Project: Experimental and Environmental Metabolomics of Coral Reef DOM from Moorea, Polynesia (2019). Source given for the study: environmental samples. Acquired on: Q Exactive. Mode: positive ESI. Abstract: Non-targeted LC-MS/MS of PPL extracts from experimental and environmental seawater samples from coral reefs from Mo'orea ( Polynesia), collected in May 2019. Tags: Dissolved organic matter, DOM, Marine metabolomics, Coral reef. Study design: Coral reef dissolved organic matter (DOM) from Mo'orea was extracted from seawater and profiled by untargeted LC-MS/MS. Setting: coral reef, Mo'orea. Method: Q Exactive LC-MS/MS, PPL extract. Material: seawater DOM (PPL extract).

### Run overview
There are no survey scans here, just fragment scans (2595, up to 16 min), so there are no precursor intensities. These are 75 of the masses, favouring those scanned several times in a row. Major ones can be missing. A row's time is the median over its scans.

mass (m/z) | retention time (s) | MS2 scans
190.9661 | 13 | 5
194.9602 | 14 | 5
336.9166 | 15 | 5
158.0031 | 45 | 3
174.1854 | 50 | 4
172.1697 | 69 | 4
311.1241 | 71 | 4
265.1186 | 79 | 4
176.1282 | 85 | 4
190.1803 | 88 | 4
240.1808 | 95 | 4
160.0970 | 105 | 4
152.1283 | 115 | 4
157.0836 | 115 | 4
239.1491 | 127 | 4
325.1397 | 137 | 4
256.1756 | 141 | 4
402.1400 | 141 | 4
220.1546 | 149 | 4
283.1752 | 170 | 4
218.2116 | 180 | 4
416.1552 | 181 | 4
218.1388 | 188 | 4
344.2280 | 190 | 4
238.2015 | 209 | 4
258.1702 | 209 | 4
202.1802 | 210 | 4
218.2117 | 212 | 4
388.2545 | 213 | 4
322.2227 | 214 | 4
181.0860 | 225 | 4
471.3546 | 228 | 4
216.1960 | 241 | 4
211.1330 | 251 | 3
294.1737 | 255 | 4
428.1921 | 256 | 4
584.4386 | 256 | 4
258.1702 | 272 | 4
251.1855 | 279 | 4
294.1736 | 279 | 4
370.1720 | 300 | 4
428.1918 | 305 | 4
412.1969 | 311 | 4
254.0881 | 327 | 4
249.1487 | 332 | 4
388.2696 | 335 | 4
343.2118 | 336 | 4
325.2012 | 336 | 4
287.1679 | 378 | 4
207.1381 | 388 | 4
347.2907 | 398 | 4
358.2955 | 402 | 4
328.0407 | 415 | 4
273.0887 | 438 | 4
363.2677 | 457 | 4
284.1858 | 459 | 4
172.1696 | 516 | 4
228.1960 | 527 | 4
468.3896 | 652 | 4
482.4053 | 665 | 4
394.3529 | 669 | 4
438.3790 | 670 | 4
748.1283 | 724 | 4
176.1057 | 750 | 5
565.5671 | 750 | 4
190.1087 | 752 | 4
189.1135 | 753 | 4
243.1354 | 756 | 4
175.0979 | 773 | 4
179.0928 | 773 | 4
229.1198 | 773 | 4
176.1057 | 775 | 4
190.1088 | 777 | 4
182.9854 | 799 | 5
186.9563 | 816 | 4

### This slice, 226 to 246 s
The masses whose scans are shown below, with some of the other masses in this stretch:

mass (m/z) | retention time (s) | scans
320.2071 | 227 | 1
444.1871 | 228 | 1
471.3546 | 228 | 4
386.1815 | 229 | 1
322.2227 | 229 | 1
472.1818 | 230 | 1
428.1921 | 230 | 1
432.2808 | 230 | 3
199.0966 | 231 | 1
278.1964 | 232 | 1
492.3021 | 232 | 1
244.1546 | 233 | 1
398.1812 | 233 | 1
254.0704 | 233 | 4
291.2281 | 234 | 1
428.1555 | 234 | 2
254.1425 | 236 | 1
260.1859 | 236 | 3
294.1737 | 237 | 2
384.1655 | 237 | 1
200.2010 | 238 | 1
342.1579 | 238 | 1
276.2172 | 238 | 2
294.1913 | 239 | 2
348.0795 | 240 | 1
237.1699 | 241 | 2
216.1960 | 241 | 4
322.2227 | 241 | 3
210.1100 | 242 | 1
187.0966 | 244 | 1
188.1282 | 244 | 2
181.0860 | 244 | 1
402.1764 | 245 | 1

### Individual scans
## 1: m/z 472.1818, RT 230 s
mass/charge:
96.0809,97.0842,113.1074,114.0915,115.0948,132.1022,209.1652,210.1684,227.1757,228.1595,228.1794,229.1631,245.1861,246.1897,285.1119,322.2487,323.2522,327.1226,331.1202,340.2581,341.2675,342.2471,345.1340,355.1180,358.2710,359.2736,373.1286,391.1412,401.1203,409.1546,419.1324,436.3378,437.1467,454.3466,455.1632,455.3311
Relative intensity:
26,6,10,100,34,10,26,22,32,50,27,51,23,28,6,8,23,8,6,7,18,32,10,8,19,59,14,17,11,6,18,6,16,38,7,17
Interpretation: The ion is C21H30NO11+.

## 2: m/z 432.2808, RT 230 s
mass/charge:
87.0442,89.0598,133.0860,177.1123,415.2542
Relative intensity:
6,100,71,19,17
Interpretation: Likely Nonaethylene glycol, OCCOCCOCCOCCOCCOCCOCCOCCOCCO (C18H38O10, [M+NH4]+). Estimated probability 0.88. Likely class: Organooxygen compounds.
Chance of each structure for C18H38O10 [M+NH4]+:
  88% Nonaethylene glycol, OCCOCCOCCOCCOCCOCCOCCOCCOCCO
  12% something else
Assigned peaks:
  m/z 87.0442 C4H7O2+
  m/z 89.0598 C4H9O2+ from *CCOCCO
  m/z 133.0860 C6H13O3+ from *CCOCCOCCO
  m/z 177.1123 C8H17O4+ from *CCOCCOCCOCCO
  m/z 415.2542 C18H39O10+ (NH3 lost)

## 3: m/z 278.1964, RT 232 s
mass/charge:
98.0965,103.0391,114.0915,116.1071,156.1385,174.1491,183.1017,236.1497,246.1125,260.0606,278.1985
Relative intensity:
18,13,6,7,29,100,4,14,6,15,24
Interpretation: Ion C13H28NO5+, likely [M+H]+ of C13H27NO5; structure open. Estimated probability 0.87. Likely class: Carboxylic acids and derivatives.
Assigned peaks:
  m/z 98.0965 C6H12N+
  m/z 103.0391 C4H7O3+
  m/z 114.0915 C6H12NO+
  m/z 116.1071 C6H14NO+
  m/z 156.1385 C9H18NO+
  m/z 174.1491 C9H20NO2+
  m/z 183.1017 C10H15O3+
  m/z 236.1497 C10H22NO5+ (C3H6 lost)
  m/z 278.1985 C13H28NO5+ precursor

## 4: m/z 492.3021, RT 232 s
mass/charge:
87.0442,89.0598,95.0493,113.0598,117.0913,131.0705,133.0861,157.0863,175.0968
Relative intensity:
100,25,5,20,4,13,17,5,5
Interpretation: Tentatively OCCOCCOCCOCCOCCOOCCOCCOCCOCCOCCO or a related isomer (C20H42O12, [M+NH4]+). Estimated probability 0.52. Likely class: Organooxygen compounds.
Chance of each structure for C20H42O12 [M+NH4]+:
  20% OCCOCCOCCOCCOCCOOCCOCCOCCOCCOCCO
  80% something else
Assigned peaks:
  m/z 87.0442 C4H7O2+
  m/z 89.0598 C4H9O2+
  m/z 95.0493 C6H7O+
  m/z 113.0598 C6H9O2+
  m/z 117.0913 C6H13O2+
  m/z 131.0705 C6H11O3+
  m/z 133.0861 C6H13O3+
  m/z 157.0863 C8H13O3+
  m/z 175.0968 C8H15O4+

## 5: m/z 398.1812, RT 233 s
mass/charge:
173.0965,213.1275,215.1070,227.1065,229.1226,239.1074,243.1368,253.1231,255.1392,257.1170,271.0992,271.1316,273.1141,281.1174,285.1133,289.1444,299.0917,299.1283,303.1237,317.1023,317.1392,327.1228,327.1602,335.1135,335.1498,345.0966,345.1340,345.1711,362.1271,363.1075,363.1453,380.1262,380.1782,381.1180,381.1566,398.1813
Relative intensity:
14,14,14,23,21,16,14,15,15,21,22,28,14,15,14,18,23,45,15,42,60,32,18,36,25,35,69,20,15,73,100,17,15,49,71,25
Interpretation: Ion C19H28NO8+, likely [M+NH4]+ of C19H24O8; structure open. Estimated probability 0.99.
Assigned peaks:
  m/z 173.0965 C12H13O+
  m/z 213.1275 C15H17O+
  m/z 215.1070 C14H15O2+
  m/z 229.1226 C15H17O2+
  m/z 239.1074 C16H15O2+
  m/z 253.1231 C17H17O2+
  m/z 257.1170 C16H17O3+
  m/z 281.1174 C18H17O3+
  m/z 285.1133 C17H17O4+
  m/z 289.1444 C17H21O4+
  m/z 299.0917 C17H15O5+
  m/z 299.1283 C18H19O4+
  m/z 303.1237 C17H19O5+
  m/z 317.1023 C17H17O6+
  m/z 317.1392 C18H21O5+
  m/z 327.1228 C19H19O5+
  m/z 335.1135 C17H19O7+
  m/z 335.1498 C18H23O6+ (CH5NO2 lost)
  m/z 345.1340 C19H21O6+ (2 H2O + NH3 lost)
  m/z 398.1813 C19H28NO8+ precursor

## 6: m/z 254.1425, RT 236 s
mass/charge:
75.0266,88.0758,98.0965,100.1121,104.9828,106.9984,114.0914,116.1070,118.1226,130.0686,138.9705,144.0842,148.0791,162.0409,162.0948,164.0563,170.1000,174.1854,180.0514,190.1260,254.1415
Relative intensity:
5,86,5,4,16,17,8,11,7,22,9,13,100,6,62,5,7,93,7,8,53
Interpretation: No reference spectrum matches. Ranked ion formulas (unconfirmed): C10H24NO4S+, score 0.26. Losses from the precursor: SO3 to 174.1854. Small ions: 174.1854 C10H24NO+, 118.1226 C6H16NO+, 116.1070 C6H14NO+, 98.0965 C6H12N+, 88.0758 C4H10NO+.

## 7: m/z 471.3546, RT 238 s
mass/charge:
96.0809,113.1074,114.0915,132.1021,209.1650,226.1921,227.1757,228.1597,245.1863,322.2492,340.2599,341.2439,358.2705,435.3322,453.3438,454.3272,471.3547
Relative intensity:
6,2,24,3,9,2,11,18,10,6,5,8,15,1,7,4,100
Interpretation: [M+H]+ of C24H46N4O5; best candidate, uncertain: NCCCCCC(=O)NCCCCCC(=O)NCCCCCC(=O)NCCCCCC(=O)O. Estimated probability 0.60. Likely class: Fatty Acyls.
Chance of each structure for C24H46N4O5 [M+H]+:
  60% NCCCCCC(=O)NCCCCCC(=O)NCCCCCC(=O)NCCCCCC(=O)O
  40% something else
Assigned peaks:
  m/z 96.0809 C6H10N+
  m/z 113.1074 C6H13N2+
  m/z 114.0915 C6H12NO+
  m/z 132.1021 C6H14NO2+
  m/z 209.1650 C12H21N2O+
  m/z 226.1921 C12H24N3O+
  m/z 227.1757 C12H23N2O2+
  m/z 228.1597 C12H22NO3+
  m/z 245.1863 C12H25N2O3+
  m/z 322.2492 C18H32N3O2+
  m/z 340.2599 C18H34N3O3+
  m/z 341.2439 C18H33N2O4+
  m/z 358.2705 C18H36N3O4+
  m/z 435.3322 C24H43N4O3+ (2 H2O lost)
  m/z 453.3438 C24H45N4O4+ (H2O lost)
  m/z 454.3272 C24H44N3O5+ (NH3 lost)
  m/z 471.3547 C24H47N4O5+ precursor

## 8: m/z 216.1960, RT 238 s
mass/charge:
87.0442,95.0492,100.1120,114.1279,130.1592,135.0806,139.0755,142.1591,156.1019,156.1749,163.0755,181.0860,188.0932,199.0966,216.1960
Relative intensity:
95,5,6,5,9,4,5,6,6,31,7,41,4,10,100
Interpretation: Ion C12H26NO2+, likely [M+H]+ of C12H25NO2; structure open. Estimated probability 0.86.
Chance of each structure for C12H25NO2 [M+H]+:
  19% 2-(dibutylamino)ethyl acetate, CCCCN(CCCC)CCOC(C)=O (in silico)
  81% something else
Assigned peaks:
  m/z 87.0442 C4H7O2+
  m/z 95.0492 C6H7O+
  m/z 100.1120 C6H14N+
  m/z 114.1279 C7H16N+
  m/z 130.1592 C8H20N+ (C4H6O2 lost)
  m/z 142.1591 C9H20N+ (C3H6O2 lost)
  m/z 156.1749 C10H22N+ (C2H4O2 lost)
  m/z 216.1960 C12H26NO2+ precursor

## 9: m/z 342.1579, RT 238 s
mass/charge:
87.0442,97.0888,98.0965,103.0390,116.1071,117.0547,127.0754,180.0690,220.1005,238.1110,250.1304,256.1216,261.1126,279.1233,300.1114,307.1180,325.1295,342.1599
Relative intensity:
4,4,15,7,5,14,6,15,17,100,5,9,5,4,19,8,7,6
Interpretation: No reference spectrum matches. Ranked ion formulas (unconfirmed): C13H28NO7S+, score 0.26; C16H25ClN3O3+, score 0.20; C15H25N3O4P+, score 0.09. Losses from the precursor: C3H6 to 300.1114. Small ions: 127.0754 C7H11O2+, 117.0547 C5H9O3+, 103.0390 C4H7O3+, 98.0965 C6H12N+.

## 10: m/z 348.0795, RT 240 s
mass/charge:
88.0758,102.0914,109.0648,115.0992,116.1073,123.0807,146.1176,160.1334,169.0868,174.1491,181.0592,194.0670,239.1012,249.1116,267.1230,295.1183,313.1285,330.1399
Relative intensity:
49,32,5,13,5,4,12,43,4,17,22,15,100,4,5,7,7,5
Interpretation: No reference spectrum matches. Formula: undetermined. Small ions: 146.1176 C7H16NO2+, 116.1073 C6H14NO+, 109.0648 C7H9O+, 102.0914 C5H12NO+, 88.0758 C4H10NO+.

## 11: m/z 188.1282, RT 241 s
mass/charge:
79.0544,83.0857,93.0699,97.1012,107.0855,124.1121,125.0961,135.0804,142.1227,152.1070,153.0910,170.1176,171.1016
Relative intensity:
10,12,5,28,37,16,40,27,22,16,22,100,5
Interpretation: [M+H]+ of C9H17NO3; best candidate, uncertain: 9-amino-9-oxononanoic acid, NC(=O)CCCCCCCC(=O)O. Estimated probability 0.53. Likely class: Fatty Acyls.
Chance of each structure for C9H17NO3 [M+H]+:
  53% 9-amino-9-oxononanoic acid, NC(=O)CCCCCCCC(=O)O
  7% 8-amino-7-oxononanoic acid, CC(N)C(=O)CCCCCC(=O)O
  5% 8-amino-2-methyl-8-oxooctanoic acid, CC(CCCCCC(N)=O)C(=O)O
  35% something else
Assigned peaks:
  m/z 79.0544 C6H7+
  m/z 83.0857 C6H11+
  m/z 93.0699 C7H9+
  m/z 97.1012 C7H13+ (C2H5NO3 lost)
  m/z 107.0855 C8H11+
  m/z 124.1121 C8H14N+ (CH2O2 + H2O lost)
  m/z 125.0961 C8H13O+ (CH5NO2 lost)
  m/z 135.0804 C9H11O+ (2 H2O + NH3 lost)
  m/z 142.1227 C8H16NO+ (CH2O2 lost)
  m/z 152.1070 C9H14NO+ (2 H2O lost)
  m/z 153.0910 C9H13O2+ (H2O + NH3 lost)
  m/z 170.1176 C9H16NO2+ (H2O lost)
  m/z 171.1016 C9H15O3+ (NH3 lost)

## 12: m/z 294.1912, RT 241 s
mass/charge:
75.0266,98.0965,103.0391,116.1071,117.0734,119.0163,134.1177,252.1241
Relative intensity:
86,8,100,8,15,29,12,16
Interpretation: Best ion formula, uncertain: C13H28NO6+. This ion alone may not settle the call.

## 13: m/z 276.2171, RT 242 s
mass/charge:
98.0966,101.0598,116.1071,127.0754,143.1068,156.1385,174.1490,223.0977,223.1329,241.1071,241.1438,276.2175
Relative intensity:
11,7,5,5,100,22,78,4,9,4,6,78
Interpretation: Best ion formula, uncertain: C14H30NO4+. Estimated probability 0.75.
Assigned peaks:
  m/z 98.0966 C6H12N+
  m/z 101.0598 C5H9O2+
  m/z 116.1071 C6H14NO+
  m/z 127.0754 C7H11O2+
  m/z 143.1068 C8H15O2+
  m/z 156.1385 C9H18NO+
  m/z 174.1490 C9H20NO2+
  m/z 276.2175 C14H30NO4+ precursor

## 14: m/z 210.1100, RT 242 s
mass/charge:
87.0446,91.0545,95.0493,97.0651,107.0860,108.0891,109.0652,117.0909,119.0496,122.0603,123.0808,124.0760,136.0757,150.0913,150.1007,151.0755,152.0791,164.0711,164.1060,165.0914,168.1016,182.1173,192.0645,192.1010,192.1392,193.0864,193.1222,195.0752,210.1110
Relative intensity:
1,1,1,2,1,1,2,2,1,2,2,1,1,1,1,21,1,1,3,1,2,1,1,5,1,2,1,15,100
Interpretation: Comes out with scan 11, and the two masses fit one molecule, C9H17NO3, as [M+H]+ there and [M+Na]+ here. So this ion is probably C9H17NNaO3+.
Assigned peaks:
  m/z 87.0446 C4H7O2+
  m/z 91.0545 C7H7+
  m/z 95.0493 C6H7O+
  m/z 97.0651 C6H9O+
  m/z 107.0860 C8H11+
  m/z 109.0652 C7H9O+
  m/z 117.0909 C6H13O2+ (C3H4NNaO lost)
  m/z 119.0496 C8H7O+
  m/z 122.0603 C7H8NO+
  m/z 123.0808 C8H11O+
  m/z 124.0760 C7H10NO+
  m/z 136.0757 C8H10NO+
  m/z 150.0913 C9H12NO+
  m/z 151.0755 C9H11O2+
  m/z 168.1016 C9H14NO2+
  m/z 210.1110 C9H17NNaO3+ precursor

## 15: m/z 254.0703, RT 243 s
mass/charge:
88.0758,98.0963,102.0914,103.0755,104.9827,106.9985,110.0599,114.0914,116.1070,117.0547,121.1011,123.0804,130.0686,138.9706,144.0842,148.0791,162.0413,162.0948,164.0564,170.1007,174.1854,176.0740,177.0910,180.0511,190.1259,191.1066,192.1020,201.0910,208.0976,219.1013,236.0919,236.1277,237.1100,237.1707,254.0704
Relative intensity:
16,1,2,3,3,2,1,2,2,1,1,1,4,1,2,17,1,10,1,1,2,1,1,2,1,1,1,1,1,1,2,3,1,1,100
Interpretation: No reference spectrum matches. Formula: undetermined. Small ions: 162.0413 C6H4N5O+, 123.0804 C8H11O+, 121.1011 C9H13+, 117.0547 C5H9O3+, 116.1070 C6H14NO+, 114.0914 C6H12NO+, 110.0599 C6H8NO+, 103.0755 C5H11O2+, 102.0914 C5H12NO+, 98.0963 C6H12N+, 88.0758 C4H10NO+.

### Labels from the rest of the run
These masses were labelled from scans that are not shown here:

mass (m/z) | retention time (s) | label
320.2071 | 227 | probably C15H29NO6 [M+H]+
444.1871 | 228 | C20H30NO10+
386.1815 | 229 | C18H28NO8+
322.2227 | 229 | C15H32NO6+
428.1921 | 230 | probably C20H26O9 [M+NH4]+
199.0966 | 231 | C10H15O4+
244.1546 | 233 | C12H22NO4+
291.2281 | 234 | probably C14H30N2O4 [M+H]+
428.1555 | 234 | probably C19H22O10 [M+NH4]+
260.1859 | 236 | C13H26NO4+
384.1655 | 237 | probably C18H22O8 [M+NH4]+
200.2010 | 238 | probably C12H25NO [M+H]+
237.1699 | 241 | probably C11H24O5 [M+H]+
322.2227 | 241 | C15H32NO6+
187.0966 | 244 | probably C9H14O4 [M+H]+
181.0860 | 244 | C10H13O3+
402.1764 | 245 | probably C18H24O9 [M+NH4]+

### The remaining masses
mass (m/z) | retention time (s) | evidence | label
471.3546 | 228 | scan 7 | tentatively NCCCCCC(=O)NCCCCCC(=O)NCCCCCC(=O)NCCCCCC(=O)O, C24H46N4O5 [M+H]+, usually a lab contaminant
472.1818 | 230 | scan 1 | probably C21H30NO11+
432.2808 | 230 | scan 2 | likely Nonaethylene glycol, C18H38O10 [M+NH4]+, usually a lab contaminant
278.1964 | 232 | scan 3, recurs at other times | probably C13H27NO5 [M+H]+ (perhaps background, or a peak's tail)
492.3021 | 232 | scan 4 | tentatively OCCOCCOCCOCCOCCOOCCOCCOCCOCCOCCO or an isomer, C20H42O12 [M+NH4]+, usually a lab contaminant
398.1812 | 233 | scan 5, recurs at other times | probably C19H24O8 [M+NH4]+ (perhaps background, or a peak's tail)
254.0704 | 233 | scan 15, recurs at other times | unlabelled (perhaps background, or a peak's tail)
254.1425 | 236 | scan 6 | unlabelled
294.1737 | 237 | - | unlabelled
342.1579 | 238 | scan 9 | unlabelled
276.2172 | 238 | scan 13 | tentatively C14H30NO4+
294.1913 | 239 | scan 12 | tentatively C13H28NO6+
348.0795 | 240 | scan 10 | unlabelled
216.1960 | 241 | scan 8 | probably C12H25NO2 [M+H]+
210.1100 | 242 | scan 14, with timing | probably [M+Na]+ of the molecule that gives 188.1282 (tentatively 9-amino-9-oxononanoic acid)
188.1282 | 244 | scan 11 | tentatively 9-amino-9-oxononanoic acid, C9H17NO3 [M+H]+

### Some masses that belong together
- At 244 s, 2 masses probably come from one molecule, tentatively 9-amino-9-oxononanoic acid (C9H17NO3): 188.1282 [M+H]+ and 210.1100 [M+Na]+.